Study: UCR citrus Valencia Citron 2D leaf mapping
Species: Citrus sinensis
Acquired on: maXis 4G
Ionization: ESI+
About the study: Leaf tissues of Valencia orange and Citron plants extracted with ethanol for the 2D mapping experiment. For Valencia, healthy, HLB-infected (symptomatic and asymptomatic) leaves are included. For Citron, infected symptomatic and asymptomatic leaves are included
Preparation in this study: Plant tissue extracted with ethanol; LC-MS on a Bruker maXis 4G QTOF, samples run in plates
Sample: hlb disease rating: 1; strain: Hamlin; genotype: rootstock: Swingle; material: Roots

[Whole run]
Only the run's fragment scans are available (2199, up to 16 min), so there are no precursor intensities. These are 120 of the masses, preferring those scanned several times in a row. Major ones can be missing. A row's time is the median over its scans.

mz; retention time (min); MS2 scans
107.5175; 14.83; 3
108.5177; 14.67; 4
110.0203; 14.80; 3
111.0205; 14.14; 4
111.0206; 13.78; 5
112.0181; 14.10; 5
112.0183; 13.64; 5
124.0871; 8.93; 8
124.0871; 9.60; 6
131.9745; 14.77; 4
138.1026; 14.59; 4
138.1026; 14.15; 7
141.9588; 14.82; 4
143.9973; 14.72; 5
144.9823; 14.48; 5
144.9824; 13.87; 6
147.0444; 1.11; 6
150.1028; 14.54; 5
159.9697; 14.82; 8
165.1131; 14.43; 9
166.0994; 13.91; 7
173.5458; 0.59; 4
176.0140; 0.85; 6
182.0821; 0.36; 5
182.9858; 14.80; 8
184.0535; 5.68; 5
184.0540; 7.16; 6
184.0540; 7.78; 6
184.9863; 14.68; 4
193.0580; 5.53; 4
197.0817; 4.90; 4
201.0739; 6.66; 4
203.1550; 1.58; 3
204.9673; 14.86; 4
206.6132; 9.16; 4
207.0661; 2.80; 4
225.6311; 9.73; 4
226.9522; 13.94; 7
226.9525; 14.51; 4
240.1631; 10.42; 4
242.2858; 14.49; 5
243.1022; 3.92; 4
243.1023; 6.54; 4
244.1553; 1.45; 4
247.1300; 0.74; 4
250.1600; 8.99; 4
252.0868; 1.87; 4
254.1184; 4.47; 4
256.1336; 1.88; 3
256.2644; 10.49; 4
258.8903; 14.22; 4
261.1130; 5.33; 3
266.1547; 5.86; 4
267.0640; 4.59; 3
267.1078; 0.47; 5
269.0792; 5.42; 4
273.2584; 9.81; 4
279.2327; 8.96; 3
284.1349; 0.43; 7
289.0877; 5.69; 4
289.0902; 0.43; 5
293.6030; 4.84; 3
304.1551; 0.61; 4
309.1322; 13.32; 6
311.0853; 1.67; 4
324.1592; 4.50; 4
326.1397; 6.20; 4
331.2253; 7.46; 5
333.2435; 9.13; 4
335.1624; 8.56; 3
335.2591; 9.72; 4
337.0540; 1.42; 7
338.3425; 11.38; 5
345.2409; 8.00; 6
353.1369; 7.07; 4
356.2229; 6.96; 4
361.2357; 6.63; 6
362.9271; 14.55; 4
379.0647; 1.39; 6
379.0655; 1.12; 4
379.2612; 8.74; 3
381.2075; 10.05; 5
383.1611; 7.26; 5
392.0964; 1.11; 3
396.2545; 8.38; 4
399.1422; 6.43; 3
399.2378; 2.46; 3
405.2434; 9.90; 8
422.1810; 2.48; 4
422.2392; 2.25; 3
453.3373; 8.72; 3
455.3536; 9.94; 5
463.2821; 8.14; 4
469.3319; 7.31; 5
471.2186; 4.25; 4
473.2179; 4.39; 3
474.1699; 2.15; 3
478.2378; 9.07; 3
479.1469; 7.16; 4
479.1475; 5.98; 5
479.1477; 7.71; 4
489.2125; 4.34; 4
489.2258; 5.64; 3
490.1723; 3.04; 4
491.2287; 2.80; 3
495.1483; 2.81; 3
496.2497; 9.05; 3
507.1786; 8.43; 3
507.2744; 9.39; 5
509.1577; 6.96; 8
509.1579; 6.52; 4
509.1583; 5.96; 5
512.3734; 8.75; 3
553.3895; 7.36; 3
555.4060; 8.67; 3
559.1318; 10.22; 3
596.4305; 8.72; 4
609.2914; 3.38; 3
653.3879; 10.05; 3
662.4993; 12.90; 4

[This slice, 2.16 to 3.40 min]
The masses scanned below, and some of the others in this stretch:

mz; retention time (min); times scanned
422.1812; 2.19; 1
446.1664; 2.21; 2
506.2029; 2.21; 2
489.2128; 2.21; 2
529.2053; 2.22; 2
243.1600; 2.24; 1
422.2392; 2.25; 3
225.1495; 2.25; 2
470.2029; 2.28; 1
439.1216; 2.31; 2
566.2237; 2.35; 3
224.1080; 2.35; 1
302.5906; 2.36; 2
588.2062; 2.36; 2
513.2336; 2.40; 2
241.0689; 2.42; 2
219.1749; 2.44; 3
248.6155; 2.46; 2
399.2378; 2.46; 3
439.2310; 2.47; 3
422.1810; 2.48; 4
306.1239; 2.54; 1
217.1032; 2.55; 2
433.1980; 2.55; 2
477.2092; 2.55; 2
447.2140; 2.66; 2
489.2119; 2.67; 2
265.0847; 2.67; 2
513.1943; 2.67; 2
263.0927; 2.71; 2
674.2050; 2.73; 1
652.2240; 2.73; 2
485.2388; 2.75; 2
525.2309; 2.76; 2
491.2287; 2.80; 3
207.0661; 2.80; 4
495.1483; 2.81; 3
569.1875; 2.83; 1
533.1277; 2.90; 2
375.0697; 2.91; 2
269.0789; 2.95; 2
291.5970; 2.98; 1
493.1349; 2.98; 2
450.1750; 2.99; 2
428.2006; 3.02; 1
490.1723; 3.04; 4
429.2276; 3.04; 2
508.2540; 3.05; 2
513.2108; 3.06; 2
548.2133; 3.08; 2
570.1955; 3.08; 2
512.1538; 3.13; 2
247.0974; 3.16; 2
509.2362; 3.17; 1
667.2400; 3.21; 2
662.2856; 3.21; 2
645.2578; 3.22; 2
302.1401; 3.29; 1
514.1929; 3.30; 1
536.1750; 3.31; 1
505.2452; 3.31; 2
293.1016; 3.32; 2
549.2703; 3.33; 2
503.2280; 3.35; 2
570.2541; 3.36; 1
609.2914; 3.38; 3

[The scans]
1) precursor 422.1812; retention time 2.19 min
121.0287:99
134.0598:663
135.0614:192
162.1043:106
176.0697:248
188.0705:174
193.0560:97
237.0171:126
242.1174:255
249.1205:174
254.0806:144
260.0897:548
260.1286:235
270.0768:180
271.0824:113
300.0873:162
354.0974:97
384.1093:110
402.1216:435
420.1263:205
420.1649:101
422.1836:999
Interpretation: Ion C21H28NO8+, likely [M+H]+ of C21H27NO8; structure open. Class: Quinolines and derivatives. A better scan would help confirm this.
Chance of each structure for C21H27NO8 [M+H]+:
COc1c2c(nc3ccccc13)OC(C)(C)C(OC1OC(CO)C(O)C(O)C1O)C2 (in silico) (11%)
something else (89%)
Peak formulas, by exact mass:
121.0287 C7H5O2+
134.0598 C8H8NO+
176.0697 C10H10NO2+
188.0705 C11H10NO2+
242.1174 C15H16NO2+
260.1286 C15H18NO3+
271.0824 C12H15O7+
422.1836 C21H28NO8+ (precursor)

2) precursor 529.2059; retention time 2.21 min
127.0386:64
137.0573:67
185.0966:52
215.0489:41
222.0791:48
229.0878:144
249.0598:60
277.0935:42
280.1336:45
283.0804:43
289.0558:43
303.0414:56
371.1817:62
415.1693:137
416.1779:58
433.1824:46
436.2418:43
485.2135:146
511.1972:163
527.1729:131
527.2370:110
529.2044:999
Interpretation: Best ion formula, uncertain: C26H34NaO10+. A better scan would help confirm this.
Peak formulas, by exact mass:
127.0386 C6H7O3+
137.0573 C6H10NaO2+
185.0966 C13H13O+
229.0878 C14H13O3+
277.0935 C11H17O8+
371.1817 C20H28NaO5+
415.1693 C21H28NaO7+
485.2135 C25H34NaO8+ (CO2 lost)
511.1972 C26H32NaO9+ (H2O lost)
529.2044 C26H34NaO10+ (precursor)

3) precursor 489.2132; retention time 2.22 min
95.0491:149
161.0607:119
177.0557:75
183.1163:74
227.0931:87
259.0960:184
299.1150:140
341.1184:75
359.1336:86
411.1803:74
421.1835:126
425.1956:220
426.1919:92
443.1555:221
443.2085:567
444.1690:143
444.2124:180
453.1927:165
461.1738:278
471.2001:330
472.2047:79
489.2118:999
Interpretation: Best ion formula, uncertain: C26H33O9+.
Chance of each structure for C26H32O9 [M+H]+:
Ichangin, CC(C)(O)C1CC(=O)C2(C)C(CCC3(C)C(c4ccoc4)OC(=O)C4OC432)C12COC(=O)CC2O (14%)
isolimonoic acid, CC1(C)OCC2(C(O)CC(=O)O)C1CC(=O)C1(C)C2CCC2(C)C(c3ccoc3)OC(=O)C3OC321 (7%)
Limonoate A-ring-lactone, CC1(C)OC2CC(=O)OCC23C1CC(=O)C1(C)C3CCC(C)(C(O)c2ccoc2)C12OC2C(=O)O (4%)
something else (75%)
Peak formulas, by exact mass:
95.0491 C6H7O+
161.0607 C10H9O2+
177.0557 C10H9O3+
183.1163 C14H15+
227.0931 C11H15O5+
259.0960 C15H15O4+
299.1150 C14H19O7+
341.1184 C23H17O3+
359.1336 C16H23O9+
411.1803 C24H27O6+ (C2H6O3 lost)
421.1835 C22H29O8+ (C4H4O lost)
425.1956 C25H29O6+ (CH2O2 + H2O lost)
443.2085 C25H31O7+ (CH2O2 lost)
453.1927 C26H29O7+ (2 H2O lost)
471.2001 C26H31O8+ (H2O lost)
489.2118 C26H33O9+ (precursor)

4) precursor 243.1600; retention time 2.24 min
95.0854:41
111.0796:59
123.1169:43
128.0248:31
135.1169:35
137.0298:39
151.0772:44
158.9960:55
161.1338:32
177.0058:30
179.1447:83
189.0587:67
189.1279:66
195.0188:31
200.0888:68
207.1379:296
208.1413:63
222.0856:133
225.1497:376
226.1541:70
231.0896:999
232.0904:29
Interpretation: Ion C13H23O4+, likely [M+H]+ of C13H22O4; structure open. Much of the strong signal is not assigned to this ion.

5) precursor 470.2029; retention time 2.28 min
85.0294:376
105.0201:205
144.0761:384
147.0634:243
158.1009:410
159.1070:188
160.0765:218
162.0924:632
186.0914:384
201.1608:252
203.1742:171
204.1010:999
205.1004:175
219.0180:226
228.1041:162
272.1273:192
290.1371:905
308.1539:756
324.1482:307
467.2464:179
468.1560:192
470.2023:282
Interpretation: Best ion formula, uncertain: C22H32NO10+.

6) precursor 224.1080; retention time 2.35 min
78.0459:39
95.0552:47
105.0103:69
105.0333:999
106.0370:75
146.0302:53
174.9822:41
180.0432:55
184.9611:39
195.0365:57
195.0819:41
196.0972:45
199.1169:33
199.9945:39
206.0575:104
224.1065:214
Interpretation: Ion formula C15H14NO+; adduct and structure open. A better scan would help confirm this.
Peak formulas, by exact mass:
105.0333 C7H5O+
195.0819 C14H11O+ (CH3N lost)
224.1065 C15H14NO+ (precursor)

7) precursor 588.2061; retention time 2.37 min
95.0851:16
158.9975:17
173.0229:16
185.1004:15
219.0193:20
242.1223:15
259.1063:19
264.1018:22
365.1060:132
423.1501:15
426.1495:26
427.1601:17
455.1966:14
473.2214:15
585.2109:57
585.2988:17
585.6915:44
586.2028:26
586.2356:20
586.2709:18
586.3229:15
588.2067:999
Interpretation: Ion C27H35NNaO12+, likely [M+Na]+ of C27H35NO12; structure open. This ion alone may not settle the call.
Peak formulas, by exact mass:
95.0851 C7H11+
242.1223 C8H20NO7+
473.2214 C26H33O8+
588.2067 C27H35NNaO12+ (precursor)

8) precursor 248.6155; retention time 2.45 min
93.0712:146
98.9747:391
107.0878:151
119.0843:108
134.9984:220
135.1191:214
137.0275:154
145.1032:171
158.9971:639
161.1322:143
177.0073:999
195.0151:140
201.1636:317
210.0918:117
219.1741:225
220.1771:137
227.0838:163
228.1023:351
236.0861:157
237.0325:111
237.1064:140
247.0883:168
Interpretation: Not annotated.

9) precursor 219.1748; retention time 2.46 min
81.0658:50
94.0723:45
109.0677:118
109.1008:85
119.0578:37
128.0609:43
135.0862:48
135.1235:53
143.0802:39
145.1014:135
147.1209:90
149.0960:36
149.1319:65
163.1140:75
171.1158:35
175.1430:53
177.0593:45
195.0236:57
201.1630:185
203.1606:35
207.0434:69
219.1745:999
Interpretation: Ion formula C15H23O+; adduct and structure open.

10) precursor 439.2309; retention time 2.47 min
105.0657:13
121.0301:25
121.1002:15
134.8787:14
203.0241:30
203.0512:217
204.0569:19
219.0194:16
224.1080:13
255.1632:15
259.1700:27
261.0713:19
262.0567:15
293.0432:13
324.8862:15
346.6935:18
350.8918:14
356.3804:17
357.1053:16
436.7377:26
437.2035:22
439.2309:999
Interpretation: Best ion formula, uncertain: C21H36NaO8+.

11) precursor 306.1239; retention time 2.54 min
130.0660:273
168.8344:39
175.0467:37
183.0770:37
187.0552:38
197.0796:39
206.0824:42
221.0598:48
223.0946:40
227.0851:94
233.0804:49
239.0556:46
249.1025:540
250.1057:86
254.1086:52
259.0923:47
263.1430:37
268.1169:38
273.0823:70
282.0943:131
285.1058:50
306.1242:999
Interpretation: Ion C18H16N3O2+, likely [M+H]+ of C18H15N3O2; structure open. A better scan would help confirm this.
Peak formulas, by exact mass:
130.0660 C9H8N+
221.0598 C15H9O2+ (C3H7N3 lost)
249.1025 C16H13N2O+ (C2H3NO lost)
306.1242 C18H16N3O2+ (precursor)

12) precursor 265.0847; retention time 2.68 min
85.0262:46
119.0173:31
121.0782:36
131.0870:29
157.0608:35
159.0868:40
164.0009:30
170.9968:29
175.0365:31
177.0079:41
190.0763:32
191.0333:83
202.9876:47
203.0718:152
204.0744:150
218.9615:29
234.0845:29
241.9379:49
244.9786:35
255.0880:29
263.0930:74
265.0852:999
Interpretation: Ion formula C15H14NaO3+; adduct and structure open. This ion alone may not settle the call.

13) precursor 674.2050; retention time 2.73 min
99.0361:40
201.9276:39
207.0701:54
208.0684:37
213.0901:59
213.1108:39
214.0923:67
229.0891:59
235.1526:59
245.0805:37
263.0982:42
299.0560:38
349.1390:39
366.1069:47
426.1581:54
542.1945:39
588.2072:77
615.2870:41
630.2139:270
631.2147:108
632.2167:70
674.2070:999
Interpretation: Losses from the precursor: CO2 to 630.2139, C3H2O3 to 588.2072.

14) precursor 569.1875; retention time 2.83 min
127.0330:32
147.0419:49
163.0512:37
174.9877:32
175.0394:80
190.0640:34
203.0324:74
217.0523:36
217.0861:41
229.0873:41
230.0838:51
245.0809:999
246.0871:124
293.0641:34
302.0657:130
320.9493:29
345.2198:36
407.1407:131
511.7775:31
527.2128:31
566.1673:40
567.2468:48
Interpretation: Ion C26H33O14+, likely [M+H]+ of C26H32O14; structure open.
Peak formulas, by exact mass:
175.0394 C10H7O3+
203.0324 C11H7O4+
217.0861 C13H13O3+
229.0873 C14H13O3+
245.0809 C14H13O4+

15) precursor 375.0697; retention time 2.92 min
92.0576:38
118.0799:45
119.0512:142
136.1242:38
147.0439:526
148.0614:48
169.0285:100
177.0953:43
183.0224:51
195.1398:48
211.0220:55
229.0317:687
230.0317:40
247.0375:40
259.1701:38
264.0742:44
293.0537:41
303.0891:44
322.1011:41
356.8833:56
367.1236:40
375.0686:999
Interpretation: Ion C16H16NaO9+, likely [M+Na]+ of C16H16O9; structure open. A better scan would help confirm this.
Chance of each structure for C16H16O9 [M+Na]+:
COC(=O)CC(C(=O)O)C(OC(=O)C=Cc1ccc(O)cc1)C(=O)O (16%)
COC(=O)C(CC(=O)O)C(OC(=O)C=Cc1ccc(O)cc1)C(=O)O (in silico) (6%)
something else (78%)
Peak formulas, by exact mass:
147.0439 C9H7O2+
229.0317 C7H10NaO7+
375.0686 C16H16NaO9+ (precursor)

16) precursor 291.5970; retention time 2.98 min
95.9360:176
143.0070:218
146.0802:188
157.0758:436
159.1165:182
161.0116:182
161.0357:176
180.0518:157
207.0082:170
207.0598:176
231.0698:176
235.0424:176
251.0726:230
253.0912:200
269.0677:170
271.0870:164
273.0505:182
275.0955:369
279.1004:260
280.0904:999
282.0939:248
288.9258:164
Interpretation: Unassigned.

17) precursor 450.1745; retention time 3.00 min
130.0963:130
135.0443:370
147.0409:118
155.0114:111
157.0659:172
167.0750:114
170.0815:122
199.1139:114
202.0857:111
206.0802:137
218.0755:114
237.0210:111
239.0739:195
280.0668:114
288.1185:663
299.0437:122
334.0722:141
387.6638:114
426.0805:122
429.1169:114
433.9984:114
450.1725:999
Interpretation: Ion C20H29NNaO9+, likely [M+Na]+ of C20H29NO9; structure open. A better scan would help confirm this.
Peak formulas, by exact mass:
135.0443 C8H7O2+
147.0409 C7H8NaO2+
157.0659 C11H9O+
170.0815 C8H12NO3+
237.0210 C5H10NaO9+
450.1725 C20H29NNaO9+ (precursor)

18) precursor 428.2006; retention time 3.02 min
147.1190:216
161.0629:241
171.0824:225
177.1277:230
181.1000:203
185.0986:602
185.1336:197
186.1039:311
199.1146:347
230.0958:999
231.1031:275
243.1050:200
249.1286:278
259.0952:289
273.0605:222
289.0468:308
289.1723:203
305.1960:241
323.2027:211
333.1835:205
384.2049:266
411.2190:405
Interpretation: Unassigned.

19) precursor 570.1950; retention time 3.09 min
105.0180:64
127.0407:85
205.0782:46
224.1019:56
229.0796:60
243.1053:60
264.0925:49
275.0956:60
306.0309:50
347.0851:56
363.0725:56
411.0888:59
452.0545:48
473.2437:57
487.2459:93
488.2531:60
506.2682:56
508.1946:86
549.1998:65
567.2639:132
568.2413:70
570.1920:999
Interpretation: Best ion formula, uncertain: C27H33NNaO11+. This ion alone may not settle the call.
Peak formulas, by exact mass:
105.0180 C3H5O4+
275.0956 C8H19O10+
363.0725 C17H15O9+
508.1946 C26H31NNaO8+ (CH2O3 lost)
570.1920 C27H33NNaO11+ (precursor)

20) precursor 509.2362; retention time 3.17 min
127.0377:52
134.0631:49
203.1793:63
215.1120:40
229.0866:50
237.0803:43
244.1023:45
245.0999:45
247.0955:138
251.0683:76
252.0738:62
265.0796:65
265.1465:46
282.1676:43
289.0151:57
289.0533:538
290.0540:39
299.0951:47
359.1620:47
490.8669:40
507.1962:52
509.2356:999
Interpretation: Best ion formula, uncertain: C24H38NaO10+.
Peak formulas, by exact mass:
203.1793 C15H23+
229.0866 C14H13O3+
245.0999 C9H18NaO6+
289.0151 C8H10NaO10+
299.0951 C10H19O10+
509.2356 C24H38NaO10+ (precursor)

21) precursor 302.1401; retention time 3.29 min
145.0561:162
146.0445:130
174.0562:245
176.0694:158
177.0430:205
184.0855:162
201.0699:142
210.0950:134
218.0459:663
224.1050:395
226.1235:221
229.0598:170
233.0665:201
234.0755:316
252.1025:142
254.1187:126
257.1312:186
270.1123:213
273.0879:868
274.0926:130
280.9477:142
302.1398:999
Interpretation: Best ion formula, uncertain: C17H20NO4+.

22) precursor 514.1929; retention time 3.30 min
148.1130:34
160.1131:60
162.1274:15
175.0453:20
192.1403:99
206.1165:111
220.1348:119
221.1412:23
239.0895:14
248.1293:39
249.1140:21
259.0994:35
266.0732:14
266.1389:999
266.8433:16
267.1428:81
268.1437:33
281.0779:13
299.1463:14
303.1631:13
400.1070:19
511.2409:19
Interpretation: Best ion formula, uncertain: C23H32NO12+. This ion alone may not settle the call.
Peak formulas, by exact mass:
160.1131 C11H14N+
192.1403 C12H18NO+
206.1165 C12H16NO2+
220.1348 C13H18NO2+
266.1389 C14H20NO4+

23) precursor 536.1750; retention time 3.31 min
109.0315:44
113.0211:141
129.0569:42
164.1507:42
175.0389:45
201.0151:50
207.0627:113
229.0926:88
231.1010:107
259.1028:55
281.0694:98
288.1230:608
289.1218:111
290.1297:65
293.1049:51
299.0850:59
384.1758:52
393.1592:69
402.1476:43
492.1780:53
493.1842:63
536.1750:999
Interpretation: Best ion formula, uncertain: C23H31NNaO12+. A better scan would help confirm this.
Peak formulas, by exact mass:
113.0211 C3H6NaO3+
175.0389 C10H7O3+
201.0151 C9H6NaO4+
207.0627 C9H12NaO4+
229.0926 C7H17O8+
259.1028 C8H19O9+
536.1750 C23H31NNaO12+ (precursor)

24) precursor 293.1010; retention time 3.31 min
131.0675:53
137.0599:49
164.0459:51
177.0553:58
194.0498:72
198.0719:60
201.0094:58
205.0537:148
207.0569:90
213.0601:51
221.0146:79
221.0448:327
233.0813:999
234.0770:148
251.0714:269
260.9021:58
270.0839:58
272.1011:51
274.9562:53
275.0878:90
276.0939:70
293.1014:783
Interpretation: Best ion formula, uncertain: C15H17O6+.
Peak formulas, by exact mass:
137.0599 C8H9O2+
177.0553 C10H9O3+
221.0448 C11H9O5+ (C4H8O lost)
233.0813 C13H13O4+ (C2H4O2 lost)
293.1014 C15H17O6+ (precursor)

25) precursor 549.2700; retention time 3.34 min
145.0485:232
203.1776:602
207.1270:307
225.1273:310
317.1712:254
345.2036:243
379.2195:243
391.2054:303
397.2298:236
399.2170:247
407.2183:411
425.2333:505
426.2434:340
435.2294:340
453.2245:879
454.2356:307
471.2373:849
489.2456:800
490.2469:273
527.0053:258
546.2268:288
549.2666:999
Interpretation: Best ion formula, uncertain: C29H41O10+. A better scan would help confirm this.
Peak formulas, by exact mass:
145.0485 C6H9O4+
225.1273 C16H17O+
345.2036 C21H29O4+
399.2170 C24H31O5+
407.2183 C26H31O4+
425.2333 C26H33O5+
453.2245 C27H33O6+
471.2373 C27H35O7+ (C2H6O3 lost)
489.2456 C27H37O8+ (C2H4O2 lost)
549.2666 C29H41O10+ (precursor)

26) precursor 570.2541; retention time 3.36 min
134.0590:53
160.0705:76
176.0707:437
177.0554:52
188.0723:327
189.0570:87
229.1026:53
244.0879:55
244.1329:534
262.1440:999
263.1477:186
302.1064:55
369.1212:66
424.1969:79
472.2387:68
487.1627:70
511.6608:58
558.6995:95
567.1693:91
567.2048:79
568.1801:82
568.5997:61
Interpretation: Ion C27H40NO12+, likely [M+H]+ of C27H39NO12; structure open.
Peak formulas, by exact mass:
134.0590 C8H8NO+
176.0707 C10H10NO2+
177.0554 C10H9O3+
188.0723 C11H10NO2+
229.1026 C18H13+
244.1329 C15H18NO2+
262.1440 C15H20NO3+
302.1064 C9H20NO10+
369.1212 C17H21O9+
424.1969 C21H30NO8+

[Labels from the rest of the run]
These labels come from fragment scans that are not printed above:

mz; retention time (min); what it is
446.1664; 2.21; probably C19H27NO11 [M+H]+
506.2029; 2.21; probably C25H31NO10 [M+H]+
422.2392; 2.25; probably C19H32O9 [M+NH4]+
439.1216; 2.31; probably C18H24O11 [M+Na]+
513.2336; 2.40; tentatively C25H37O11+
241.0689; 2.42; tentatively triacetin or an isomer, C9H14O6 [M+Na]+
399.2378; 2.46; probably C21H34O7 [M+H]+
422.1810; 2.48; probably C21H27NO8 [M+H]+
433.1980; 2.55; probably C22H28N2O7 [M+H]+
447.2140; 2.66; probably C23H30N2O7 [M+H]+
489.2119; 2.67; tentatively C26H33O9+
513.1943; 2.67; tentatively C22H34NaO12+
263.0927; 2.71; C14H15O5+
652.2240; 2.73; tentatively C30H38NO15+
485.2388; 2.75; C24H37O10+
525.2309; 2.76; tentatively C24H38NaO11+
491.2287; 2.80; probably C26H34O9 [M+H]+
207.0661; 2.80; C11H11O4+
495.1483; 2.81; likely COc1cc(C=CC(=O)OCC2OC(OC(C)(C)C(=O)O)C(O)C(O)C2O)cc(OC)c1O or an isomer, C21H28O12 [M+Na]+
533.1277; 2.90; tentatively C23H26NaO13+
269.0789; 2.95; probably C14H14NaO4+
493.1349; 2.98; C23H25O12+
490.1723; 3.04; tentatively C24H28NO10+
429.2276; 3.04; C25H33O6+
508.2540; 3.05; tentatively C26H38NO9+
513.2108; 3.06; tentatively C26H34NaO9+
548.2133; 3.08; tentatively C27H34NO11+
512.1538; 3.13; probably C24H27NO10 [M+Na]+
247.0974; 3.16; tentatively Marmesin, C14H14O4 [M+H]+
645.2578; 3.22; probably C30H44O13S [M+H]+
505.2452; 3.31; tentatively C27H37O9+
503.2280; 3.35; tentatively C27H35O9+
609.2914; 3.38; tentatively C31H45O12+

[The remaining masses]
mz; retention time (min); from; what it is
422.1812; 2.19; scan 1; probably C21H27NO8 [M+H]+
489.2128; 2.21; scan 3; tentatively C26H33O9+
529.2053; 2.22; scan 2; tentatively C26H34NaO10+
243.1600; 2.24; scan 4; probably C13H22O4 [M+H]+ (the spectrum may be mixed)
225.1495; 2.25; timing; probably [M+H-H2O]+ of the molecule that gives 243.1600 (C13H22O4)
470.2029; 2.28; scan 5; tentatively C22H32NO10+
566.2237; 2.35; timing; probably [M+H]+ of the molecule that gives 588.2062 (C27H35NO12)
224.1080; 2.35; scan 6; probably C15H14NO+
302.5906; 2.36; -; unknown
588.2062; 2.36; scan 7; probably C27H35NO12 [M+Na]+
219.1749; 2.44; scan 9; probably C15H23O+
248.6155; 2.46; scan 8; unknown
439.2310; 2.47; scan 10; tentatively C21H36NaO8+
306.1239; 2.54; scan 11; probably C18H15N3O2 [M+H]+
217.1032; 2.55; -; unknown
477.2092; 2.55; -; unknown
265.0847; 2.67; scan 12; probably C15H14NaO3+
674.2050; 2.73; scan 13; unknown
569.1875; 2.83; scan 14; probably C26H32O14 [M+H]+
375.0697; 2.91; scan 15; probably C16H16O9 [M+Na]+
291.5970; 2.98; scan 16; unknown
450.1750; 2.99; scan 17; probably C20H29NO9 [M+Na]+
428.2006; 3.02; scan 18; unknown
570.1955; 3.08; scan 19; tentatively C27H33NNaO11+
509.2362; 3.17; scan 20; tentatively C24H38NaO10+
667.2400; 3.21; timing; probably [M+Na]+ of the molecule that gives 645.2578 (C30H44O13S)
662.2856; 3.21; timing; probably [M+NH4]+ of the molecule that gives 645.2578 (C30H44O13S)
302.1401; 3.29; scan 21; tentatively C17H20NO4+
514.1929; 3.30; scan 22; tentatively C23H32NO12+
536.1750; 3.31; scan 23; tentatively C23H31NNaO12+
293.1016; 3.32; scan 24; tentatively C15H17O6+
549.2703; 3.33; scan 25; tentatively C29H41O10+
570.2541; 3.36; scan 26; probably C27H39NO12 [M+H]+

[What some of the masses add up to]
- At 2.24 min, 2 masses probably come from one molecule, C13H22O4: 243.1600 [M+H]+ and 225.1495 [M+H-H2O]+.
- At 2.36 min, 2 masses probably come from one molecule, C27H35NO12: 588.2062 [M+Na]+ and 566.2237 [M+H]+.
- At 3.22 min, 3 masses probably come from one molecule, C30H44O13S: 645.2578 [M+H]+, 667.2400 [M+Na]+ and 662.2856 [M+NH4]+.